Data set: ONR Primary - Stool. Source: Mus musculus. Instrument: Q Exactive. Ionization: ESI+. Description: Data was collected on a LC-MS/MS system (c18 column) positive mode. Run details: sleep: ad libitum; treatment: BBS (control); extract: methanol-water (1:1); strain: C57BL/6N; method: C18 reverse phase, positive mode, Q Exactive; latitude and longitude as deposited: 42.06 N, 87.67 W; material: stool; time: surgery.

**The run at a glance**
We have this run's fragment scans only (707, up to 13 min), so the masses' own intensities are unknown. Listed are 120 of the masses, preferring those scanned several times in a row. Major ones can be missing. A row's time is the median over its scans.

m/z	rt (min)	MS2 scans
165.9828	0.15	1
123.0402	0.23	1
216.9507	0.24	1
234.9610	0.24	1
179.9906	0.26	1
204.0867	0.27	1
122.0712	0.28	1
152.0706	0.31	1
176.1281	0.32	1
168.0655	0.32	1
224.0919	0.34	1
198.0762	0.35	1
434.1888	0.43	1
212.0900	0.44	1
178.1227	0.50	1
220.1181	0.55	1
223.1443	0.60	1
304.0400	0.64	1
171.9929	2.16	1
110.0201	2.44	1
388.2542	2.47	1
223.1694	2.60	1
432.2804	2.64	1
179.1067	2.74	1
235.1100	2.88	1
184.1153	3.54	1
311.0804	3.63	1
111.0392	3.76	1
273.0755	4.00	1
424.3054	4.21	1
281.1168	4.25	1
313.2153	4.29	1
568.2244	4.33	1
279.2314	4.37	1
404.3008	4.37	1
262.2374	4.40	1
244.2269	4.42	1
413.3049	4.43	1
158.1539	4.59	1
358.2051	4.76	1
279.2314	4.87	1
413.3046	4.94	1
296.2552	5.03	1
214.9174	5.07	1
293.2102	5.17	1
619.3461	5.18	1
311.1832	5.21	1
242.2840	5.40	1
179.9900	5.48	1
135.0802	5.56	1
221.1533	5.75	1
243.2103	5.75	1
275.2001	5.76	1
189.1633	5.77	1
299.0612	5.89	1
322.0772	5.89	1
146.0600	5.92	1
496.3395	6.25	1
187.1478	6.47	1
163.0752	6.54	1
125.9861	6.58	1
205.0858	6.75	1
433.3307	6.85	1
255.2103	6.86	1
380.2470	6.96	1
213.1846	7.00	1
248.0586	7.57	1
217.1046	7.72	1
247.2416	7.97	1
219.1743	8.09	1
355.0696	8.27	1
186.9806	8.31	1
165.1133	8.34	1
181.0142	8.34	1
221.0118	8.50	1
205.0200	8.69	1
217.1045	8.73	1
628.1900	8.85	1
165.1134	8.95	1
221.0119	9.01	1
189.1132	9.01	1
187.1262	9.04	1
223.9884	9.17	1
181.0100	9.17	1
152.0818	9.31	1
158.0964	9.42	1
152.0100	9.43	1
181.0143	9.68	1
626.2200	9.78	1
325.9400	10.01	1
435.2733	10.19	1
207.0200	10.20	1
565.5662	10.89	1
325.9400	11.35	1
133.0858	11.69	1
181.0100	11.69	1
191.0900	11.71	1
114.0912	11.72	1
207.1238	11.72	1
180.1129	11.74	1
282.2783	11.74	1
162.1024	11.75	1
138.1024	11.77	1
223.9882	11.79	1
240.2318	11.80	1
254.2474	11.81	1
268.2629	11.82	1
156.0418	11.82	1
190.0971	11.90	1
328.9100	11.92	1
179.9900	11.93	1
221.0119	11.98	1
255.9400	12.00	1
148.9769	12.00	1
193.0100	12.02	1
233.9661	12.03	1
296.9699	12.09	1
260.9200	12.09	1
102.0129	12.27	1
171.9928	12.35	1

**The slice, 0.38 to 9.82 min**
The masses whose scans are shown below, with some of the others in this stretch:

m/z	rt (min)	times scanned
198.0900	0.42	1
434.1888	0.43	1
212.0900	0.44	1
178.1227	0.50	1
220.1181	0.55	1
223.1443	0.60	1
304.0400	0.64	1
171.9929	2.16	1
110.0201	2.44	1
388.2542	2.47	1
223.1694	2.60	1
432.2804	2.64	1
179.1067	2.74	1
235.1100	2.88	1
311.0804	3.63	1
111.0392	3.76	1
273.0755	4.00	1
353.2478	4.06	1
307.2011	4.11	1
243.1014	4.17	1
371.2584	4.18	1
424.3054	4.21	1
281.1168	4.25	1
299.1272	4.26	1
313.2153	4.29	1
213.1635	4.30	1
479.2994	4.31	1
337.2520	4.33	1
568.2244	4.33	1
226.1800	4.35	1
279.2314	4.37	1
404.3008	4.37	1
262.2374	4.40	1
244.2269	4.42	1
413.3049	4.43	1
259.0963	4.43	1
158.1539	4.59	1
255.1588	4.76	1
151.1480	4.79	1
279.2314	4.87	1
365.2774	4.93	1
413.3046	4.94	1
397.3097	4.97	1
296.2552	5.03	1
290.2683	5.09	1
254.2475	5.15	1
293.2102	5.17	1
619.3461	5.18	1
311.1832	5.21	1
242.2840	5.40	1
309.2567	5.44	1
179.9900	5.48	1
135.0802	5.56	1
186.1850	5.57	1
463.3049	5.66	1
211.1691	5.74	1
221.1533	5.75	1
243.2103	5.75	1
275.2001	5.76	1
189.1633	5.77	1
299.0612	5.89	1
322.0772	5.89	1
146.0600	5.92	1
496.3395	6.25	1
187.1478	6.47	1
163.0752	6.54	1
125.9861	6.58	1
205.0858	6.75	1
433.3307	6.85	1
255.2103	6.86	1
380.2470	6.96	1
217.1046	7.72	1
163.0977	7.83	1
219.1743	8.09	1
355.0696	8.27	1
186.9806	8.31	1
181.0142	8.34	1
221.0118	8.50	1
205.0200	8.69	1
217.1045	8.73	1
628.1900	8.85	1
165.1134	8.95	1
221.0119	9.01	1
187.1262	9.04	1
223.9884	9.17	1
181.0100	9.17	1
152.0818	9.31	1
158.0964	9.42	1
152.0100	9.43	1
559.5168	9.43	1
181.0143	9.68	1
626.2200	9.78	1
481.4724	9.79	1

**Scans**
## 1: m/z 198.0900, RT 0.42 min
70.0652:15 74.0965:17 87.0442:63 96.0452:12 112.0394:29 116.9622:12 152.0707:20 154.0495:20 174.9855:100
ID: Small ions: 74.0965 C4H12N+, 70.0652 C4H8N+. Possible markers: 70.0652 (proline immonium). Formula: undetermined. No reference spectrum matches.

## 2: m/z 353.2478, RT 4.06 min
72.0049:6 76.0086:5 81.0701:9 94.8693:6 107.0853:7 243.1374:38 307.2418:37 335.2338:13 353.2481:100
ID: Ion formula C24H33O2+; adduct and structure open. Estimated probability 0.99.

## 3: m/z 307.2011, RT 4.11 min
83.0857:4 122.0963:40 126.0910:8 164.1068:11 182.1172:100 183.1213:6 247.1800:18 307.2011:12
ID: Tentative composition C17H27N2O3+. Estimated probability 0.51.

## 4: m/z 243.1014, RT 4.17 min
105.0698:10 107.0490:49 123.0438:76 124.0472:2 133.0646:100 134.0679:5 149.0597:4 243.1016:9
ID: Putatively Equol (C15H14O3, [M+H]+): Oc1ccc2c(c1)OCC(c1ccc(O)cc1)C2. Compound class: Isoflavonoids.

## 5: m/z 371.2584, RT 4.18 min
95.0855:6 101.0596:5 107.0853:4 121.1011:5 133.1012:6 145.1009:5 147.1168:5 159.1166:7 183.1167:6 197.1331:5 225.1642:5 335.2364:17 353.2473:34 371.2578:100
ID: Ion formula C24H35O3+; adduct and structure open. Estimated probability 1.00. Class: Steroids and steroid derivatives. Possibly formed in the source.

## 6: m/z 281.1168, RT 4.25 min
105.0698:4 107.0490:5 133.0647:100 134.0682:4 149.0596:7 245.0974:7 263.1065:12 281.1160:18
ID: Ion formula C18H17O3+; adduct and structure open. Estimated probability 0.98. Class: Furanoid lignans.

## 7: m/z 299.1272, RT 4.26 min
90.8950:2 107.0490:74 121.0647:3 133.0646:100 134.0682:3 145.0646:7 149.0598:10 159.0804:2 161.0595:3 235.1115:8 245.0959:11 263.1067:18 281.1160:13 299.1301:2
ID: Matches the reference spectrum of Enterolactone. Formula C18H18O4, ion [M+H]+, structure O=C1OCC(Cc2cccc(O)c2)C1Cc1cccc(O)c1. Isomers are not excluded. Belongs to Lignans, neolignans and related compounds / Furanoid lignans.

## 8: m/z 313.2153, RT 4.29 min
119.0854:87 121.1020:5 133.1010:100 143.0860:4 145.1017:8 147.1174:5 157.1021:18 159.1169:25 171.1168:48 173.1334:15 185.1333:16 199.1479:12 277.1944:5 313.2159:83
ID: Ion formula C21H29O2+; adduct and structure open. Estimated probability 0.95.

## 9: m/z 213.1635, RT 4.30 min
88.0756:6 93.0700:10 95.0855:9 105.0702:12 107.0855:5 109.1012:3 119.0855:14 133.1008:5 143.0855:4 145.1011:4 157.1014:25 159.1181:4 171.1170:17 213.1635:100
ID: Ion formula C16H21+; adduct and structure open. Estimated probability 1.00.

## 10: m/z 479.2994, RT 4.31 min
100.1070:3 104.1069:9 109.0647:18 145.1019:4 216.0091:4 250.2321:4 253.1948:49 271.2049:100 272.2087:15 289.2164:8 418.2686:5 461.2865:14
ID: Ion C27H43O7+, likely [M+H]+ of C27H42O7; structure open. Estimated probability 0.90. Class: Steroids and steroid derivatives.

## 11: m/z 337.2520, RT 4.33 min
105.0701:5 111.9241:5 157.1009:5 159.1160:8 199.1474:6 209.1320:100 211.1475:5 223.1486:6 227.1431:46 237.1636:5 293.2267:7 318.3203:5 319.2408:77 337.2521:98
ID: Tentative composition C24H33O+. Estimated probability 0.84.

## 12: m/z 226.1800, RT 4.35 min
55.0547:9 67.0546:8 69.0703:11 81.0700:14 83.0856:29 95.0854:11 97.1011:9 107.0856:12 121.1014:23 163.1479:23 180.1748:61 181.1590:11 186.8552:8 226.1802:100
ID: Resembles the [M+H-H2O]+ spectrum of FA 13:1;O2 (m/z 227.1642); the precursor differs by +HN -O. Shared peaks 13, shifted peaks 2. Ion formula C13H24NO2+. The formula is firmer than the structure.

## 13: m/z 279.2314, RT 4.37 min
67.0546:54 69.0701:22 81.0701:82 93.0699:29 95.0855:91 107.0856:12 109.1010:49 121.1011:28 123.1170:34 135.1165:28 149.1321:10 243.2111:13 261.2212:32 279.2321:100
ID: Ion formula C18H31O2+; adduct and structure open. Estimated probability 1.00. Class: Fatty Acyls.

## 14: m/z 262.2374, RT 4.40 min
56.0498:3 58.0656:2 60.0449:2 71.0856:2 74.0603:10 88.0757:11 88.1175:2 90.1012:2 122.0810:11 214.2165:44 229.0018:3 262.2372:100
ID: Ion formula C14H32NO3+; adduct and structure open. Estimated probability 0.98.

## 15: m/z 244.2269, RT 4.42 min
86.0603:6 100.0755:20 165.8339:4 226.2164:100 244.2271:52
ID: Ion C14H30NO2+, likely [M+H]+ of C14H29NO2; structure open. Estimated probability 0.95.

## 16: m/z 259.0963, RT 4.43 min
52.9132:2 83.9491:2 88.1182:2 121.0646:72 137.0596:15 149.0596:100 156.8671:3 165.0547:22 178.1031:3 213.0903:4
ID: Ion formula C15H15O4+; adduct and structure open. Estimated probability 1.00. Class: Stilbenes.

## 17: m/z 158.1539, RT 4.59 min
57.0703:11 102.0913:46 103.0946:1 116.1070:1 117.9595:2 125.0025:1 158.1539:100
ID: Ion C9H20NO+, likely [M+H]+ of C9H19NO; structure open. Estimated probability 0.98.

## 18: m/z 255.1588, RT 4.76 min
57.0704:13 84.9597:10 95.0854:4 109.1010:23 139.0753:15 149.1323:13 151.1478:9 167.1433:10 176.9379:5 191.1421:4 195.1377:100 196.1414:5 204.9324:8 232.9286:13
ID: Ion C14H23O4+, likely [M+H]+ of C14H22O4; structure open. Estimated probability 0.90.

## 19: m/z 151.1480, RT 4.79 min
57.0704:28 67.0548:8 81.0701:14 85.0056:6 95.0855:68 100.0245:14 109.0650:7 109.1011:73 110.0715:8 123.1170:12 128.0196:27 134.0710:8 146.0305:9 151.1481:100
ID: Ion formula C11H19+; adduct and structure open. Estimated probability 1.00.

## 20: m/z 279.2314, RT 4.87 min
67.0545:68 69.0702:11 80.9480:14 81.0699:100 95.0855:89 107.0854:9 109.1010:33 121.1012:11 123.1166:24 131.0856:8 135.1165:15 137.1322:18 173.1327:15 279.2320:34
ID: Ion formula C18H31O2+; adduct and structure open. Estimated probability 1.00. Class: Fatty Acyls.

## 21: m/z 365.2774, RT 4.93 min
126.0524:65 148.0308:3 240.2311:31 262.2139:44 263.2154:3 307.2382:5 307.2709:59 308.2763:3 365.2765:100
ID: Lauramidopropyl betaine, CCCCCCCCCCCC(=O)NCCC[N+](C)(C)CC(=O)[O-] or a close isomer (C19H38N2O3, [M+Na]+). Estimated probability 0.94. Class: Carboxylic acids and derivatives.

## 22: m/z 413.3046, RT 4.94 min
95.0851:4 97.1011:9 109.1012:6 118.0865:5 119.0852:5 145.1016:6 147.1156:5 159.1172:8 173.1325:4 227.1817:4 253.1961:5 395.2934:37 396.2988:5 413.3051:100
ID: Ion formula C27H41O3+; adduct and structure open. Estimated probability 0.97. Class: Steroids and steroid derivatives.

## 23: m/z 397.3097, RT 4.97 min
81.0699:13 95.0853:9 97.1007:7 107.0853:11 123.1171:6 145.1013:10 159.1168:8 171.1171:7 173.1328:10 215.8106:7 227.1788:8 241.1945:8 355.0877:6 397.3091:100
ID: Ion formula C27H41O2+; adduct and structure open. Estimated probability 0.96. Class: Steroids and steroid derivatives.

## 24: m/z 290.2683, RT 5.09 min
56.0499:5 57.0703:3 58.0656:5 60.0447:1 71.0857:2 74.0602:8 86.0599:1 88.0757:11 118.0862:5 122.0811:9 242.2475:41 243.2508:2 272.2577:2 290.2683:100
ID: Ion formula C16H36NO3+; adduct and structure open. Estimated probability 0.99. Class: Organonitrogen compounds.

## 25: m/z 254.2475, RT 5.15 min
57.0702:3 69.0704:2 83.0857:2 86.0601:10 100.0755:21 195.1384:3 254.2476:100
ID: Ion formula C16H32NO+; adduct and structure open. Estimated probability 0.99.

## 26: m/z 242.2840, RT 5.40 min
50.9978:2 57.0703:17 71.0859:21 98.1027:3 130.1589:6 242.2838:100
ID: Ion formula C16H36N+; adduct and structure open. Estimated probability 1.00. Class: Organonitrogen compounds.

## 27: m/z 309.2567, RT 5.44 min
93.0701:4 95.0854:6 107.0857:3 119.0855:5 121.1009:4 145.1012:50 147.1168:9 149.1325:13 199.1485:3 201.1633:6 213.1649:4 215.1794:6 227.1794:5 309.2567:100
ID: Ion formula C23H33+; adduct and structure open. Possibly formed in the source. Estimated probability 0.94.

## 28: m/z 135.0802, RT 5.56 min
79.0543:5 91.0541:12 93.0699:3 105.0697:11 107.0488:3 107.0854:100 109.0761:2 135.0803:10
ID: Ion formula C9H11O+; adduct and structure open. Estimated probability 1.00. Class: Benzene and substituted derivatives.

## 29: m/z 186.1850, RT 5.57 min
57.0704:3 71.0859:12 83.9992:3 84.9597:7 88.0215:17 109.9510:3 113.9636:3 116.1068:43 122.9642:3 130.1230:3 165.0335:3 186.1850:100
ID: Ion C11H24NO+, likely [M+H]+ of C11H23NO; structure open. Estimated probability 0.97.
Chance of each structure for C11H23NO [M+H]+:
- CCC(C)CNC(=O)C(C)C(C)C (in silico): 0.12
- N-[(2S)-2-methylbutyl]hexanamide, CCCCCC(=O)NCC(C)CC: 0.08
- 3-methyl-N-(2-methylbutyl)pentanamide, CCC(C)CNC(=O)CC(C)CC: 0.08
- N-pentylhexanamide, CCCCCNC(=O)CCCCC: 0.07
- not listed: 0.65

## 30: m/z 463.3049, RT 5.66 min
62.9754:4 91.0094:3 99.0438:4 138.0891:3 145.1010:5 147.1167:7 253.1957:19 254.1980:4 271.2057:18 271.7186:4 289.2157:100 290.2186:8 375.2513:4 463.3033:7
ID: Ion C27H43O6+, likely [M+H]+ of C27H42O6; structure open. Estimated probability 0.96.

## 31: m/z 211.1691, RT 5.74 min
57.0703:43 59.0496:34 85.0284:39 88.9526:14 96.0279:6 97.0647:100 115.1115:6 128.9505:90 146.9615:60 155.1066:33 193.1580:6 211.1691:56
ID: Ion C13H23O2+, likely [M+H]+ of C13H22O2; structure open. Estimated probability 0.96.

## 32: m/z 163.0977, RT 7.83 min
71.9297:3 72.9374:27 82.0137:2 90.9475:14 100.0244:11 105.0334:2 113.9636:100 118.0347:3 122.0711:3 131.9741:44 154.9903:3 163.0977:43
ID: Tentative composition C8H11N4+. This spectrum alone may not be enough to confirm it. Much of the strong signal is not assigned to this ion.

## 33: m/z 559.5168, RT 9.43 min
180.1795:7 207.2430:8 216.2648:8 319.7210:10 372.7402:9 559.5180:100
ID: Ion formula C34H68N2NaO2+; adduct and structure open. This ion alone may not settle the call.

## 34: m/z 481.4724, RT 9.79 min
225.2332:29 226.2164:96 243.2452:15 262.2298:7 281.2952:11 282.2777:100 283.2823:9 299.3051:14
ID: Ion C30H61N2O2+, likely [M+H]+ of C30H60N2O2; structure open. Estimated probability 0.97.
Chance of each structure for C30H60N2O2 [M+H]+:
- CCCCCCCCCCCCCCCC(=O)NCCNC(=O)CCCCCCCCCCC (in silico): 0.18
- not listed: 0.82

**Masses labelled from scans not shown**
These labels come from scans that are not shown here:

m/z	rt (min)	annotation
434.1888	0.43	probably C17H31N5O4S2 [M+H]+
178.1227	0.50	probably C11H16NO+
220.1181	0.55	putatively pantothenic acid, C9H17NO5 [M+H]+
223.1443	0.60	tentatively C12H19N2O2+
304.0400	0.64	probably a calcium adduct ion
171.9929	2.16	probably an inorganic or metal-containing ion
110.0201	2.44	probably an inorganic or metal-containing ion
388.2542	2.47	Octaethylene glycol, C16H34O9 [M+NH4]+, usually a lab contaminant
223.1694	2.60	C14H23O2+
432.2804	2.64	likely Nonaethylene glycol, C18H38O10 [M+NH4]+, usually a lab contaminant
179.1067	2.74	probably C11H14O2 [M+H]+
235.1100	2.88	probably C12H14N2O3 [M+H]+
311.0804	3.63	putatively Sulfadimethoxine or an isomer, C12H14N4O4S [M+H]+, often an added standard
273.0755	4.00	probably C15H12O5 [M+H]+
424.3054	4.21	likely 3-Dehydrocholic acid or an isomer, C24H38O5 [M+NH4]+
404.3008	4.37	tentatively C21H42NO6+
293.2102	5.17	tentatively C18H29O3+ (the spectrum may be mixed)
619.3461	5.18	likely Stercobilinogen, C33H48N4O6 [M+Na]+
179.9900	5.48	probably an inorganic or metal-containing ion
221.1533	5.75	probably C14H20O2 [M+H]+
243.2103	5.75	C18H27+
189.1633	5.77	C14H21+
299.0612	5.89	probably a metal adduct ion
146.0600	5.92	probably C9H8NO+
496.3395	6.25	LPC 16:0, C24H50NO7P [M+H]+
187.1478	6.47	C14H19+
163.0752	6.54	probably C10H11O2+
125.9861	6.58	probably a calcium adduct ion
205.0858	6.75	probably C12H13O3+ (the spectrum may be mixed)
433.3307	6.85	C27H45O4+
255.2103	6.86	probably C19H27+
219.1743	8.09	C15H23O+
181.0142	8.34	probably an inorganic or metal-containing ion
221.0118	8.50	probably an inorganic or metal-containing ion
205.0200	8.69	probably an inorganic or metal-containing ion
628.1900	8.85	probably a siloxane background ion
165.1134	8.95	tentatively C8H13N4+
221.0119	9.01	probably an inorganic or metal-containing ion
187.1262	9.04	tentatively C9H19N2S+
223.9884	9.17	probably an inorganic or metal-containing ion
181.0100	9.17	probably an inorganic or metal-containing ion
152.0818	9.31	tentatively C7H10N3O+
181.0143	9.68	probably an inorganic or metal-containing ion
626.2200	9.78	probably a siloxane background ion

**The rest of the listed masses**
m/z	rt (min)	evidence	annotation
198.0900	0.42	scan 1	unknown
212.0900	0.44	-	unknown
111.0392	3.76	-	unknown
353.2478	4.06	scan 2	C24H33O2+
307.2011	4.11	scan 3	tentatively C17H27N2O3+
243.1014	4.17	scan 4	putatively Equol, C15H14O3 [M+H]+
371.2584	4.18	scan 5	C24H35O3+
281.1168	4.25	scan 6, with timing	probably [M+H-H2O]+ of the molecule that gives 299.1272 (putatively Enterolactone)
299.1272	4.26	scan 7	putatively Enterolactone, C18H18O4 [M+H]+
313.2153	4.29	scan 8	C21H29O2+
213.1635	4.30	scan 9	C16H21+
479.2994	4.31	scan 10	probably C27H42O7 [M+H]+
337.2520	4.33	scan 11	tentatively C24H33O+
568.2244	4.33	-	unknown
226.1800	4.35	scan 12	C13H24NO2+
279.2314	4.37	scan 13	C18H31O2+
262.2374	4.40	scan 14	C14H32NO3+
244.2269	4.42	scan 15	probably C14H29NO2 [M+H]+
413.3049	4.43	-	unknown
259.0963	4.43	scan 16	C15H15O4+
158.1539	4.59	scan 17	probably C9H19NO [M+H]+
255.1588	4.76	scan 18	probably C14H22O4 [M+H]+
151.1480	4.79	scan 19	C11H19+
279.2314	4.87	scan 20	C18H31O2+
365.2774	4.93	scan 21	Lauramidopropyl betaine or an isomer, C19H38N2O3 [M+Na]+, usually a lab contaminant
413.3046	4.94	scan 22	C27H41O3+
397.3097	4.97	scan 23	C27H41O2+
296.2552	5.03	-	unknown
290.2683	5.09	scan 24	C16H36NO3+
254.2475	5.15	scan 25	C16H32NO+
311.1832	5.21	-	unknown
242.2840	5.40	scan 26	C16H36N+
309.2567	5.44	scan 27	probably C23H33+
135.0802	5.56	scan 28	C9H11O+
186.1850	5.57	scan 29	probably C11H23NO [M+H]+
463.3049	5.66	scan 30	probably C27H42O6 [M+H]+
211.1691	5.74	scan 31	probably C13H22O2 [M+H]+
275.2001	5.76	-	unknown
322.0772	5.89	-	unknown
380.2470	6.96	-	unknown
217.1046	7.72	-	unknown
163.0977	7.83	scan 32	tentatively C8H11N4+ (the spectrum may be mixed)
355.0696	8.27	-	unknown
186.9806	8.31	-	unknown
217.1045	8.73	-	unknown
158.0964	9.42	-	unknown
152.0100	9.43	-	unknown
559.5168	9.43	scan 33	probably C34H68N2NaO2+
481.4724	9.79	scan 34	probably C30H60N2O2 [M+H]+

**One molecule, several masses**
- At 4.26 min, 2 masses probably come from one molecule, putatively Enterolactone (C18H18O4): 299.1272 [M+H]+ and 281.1168 [M+H-H2O]+.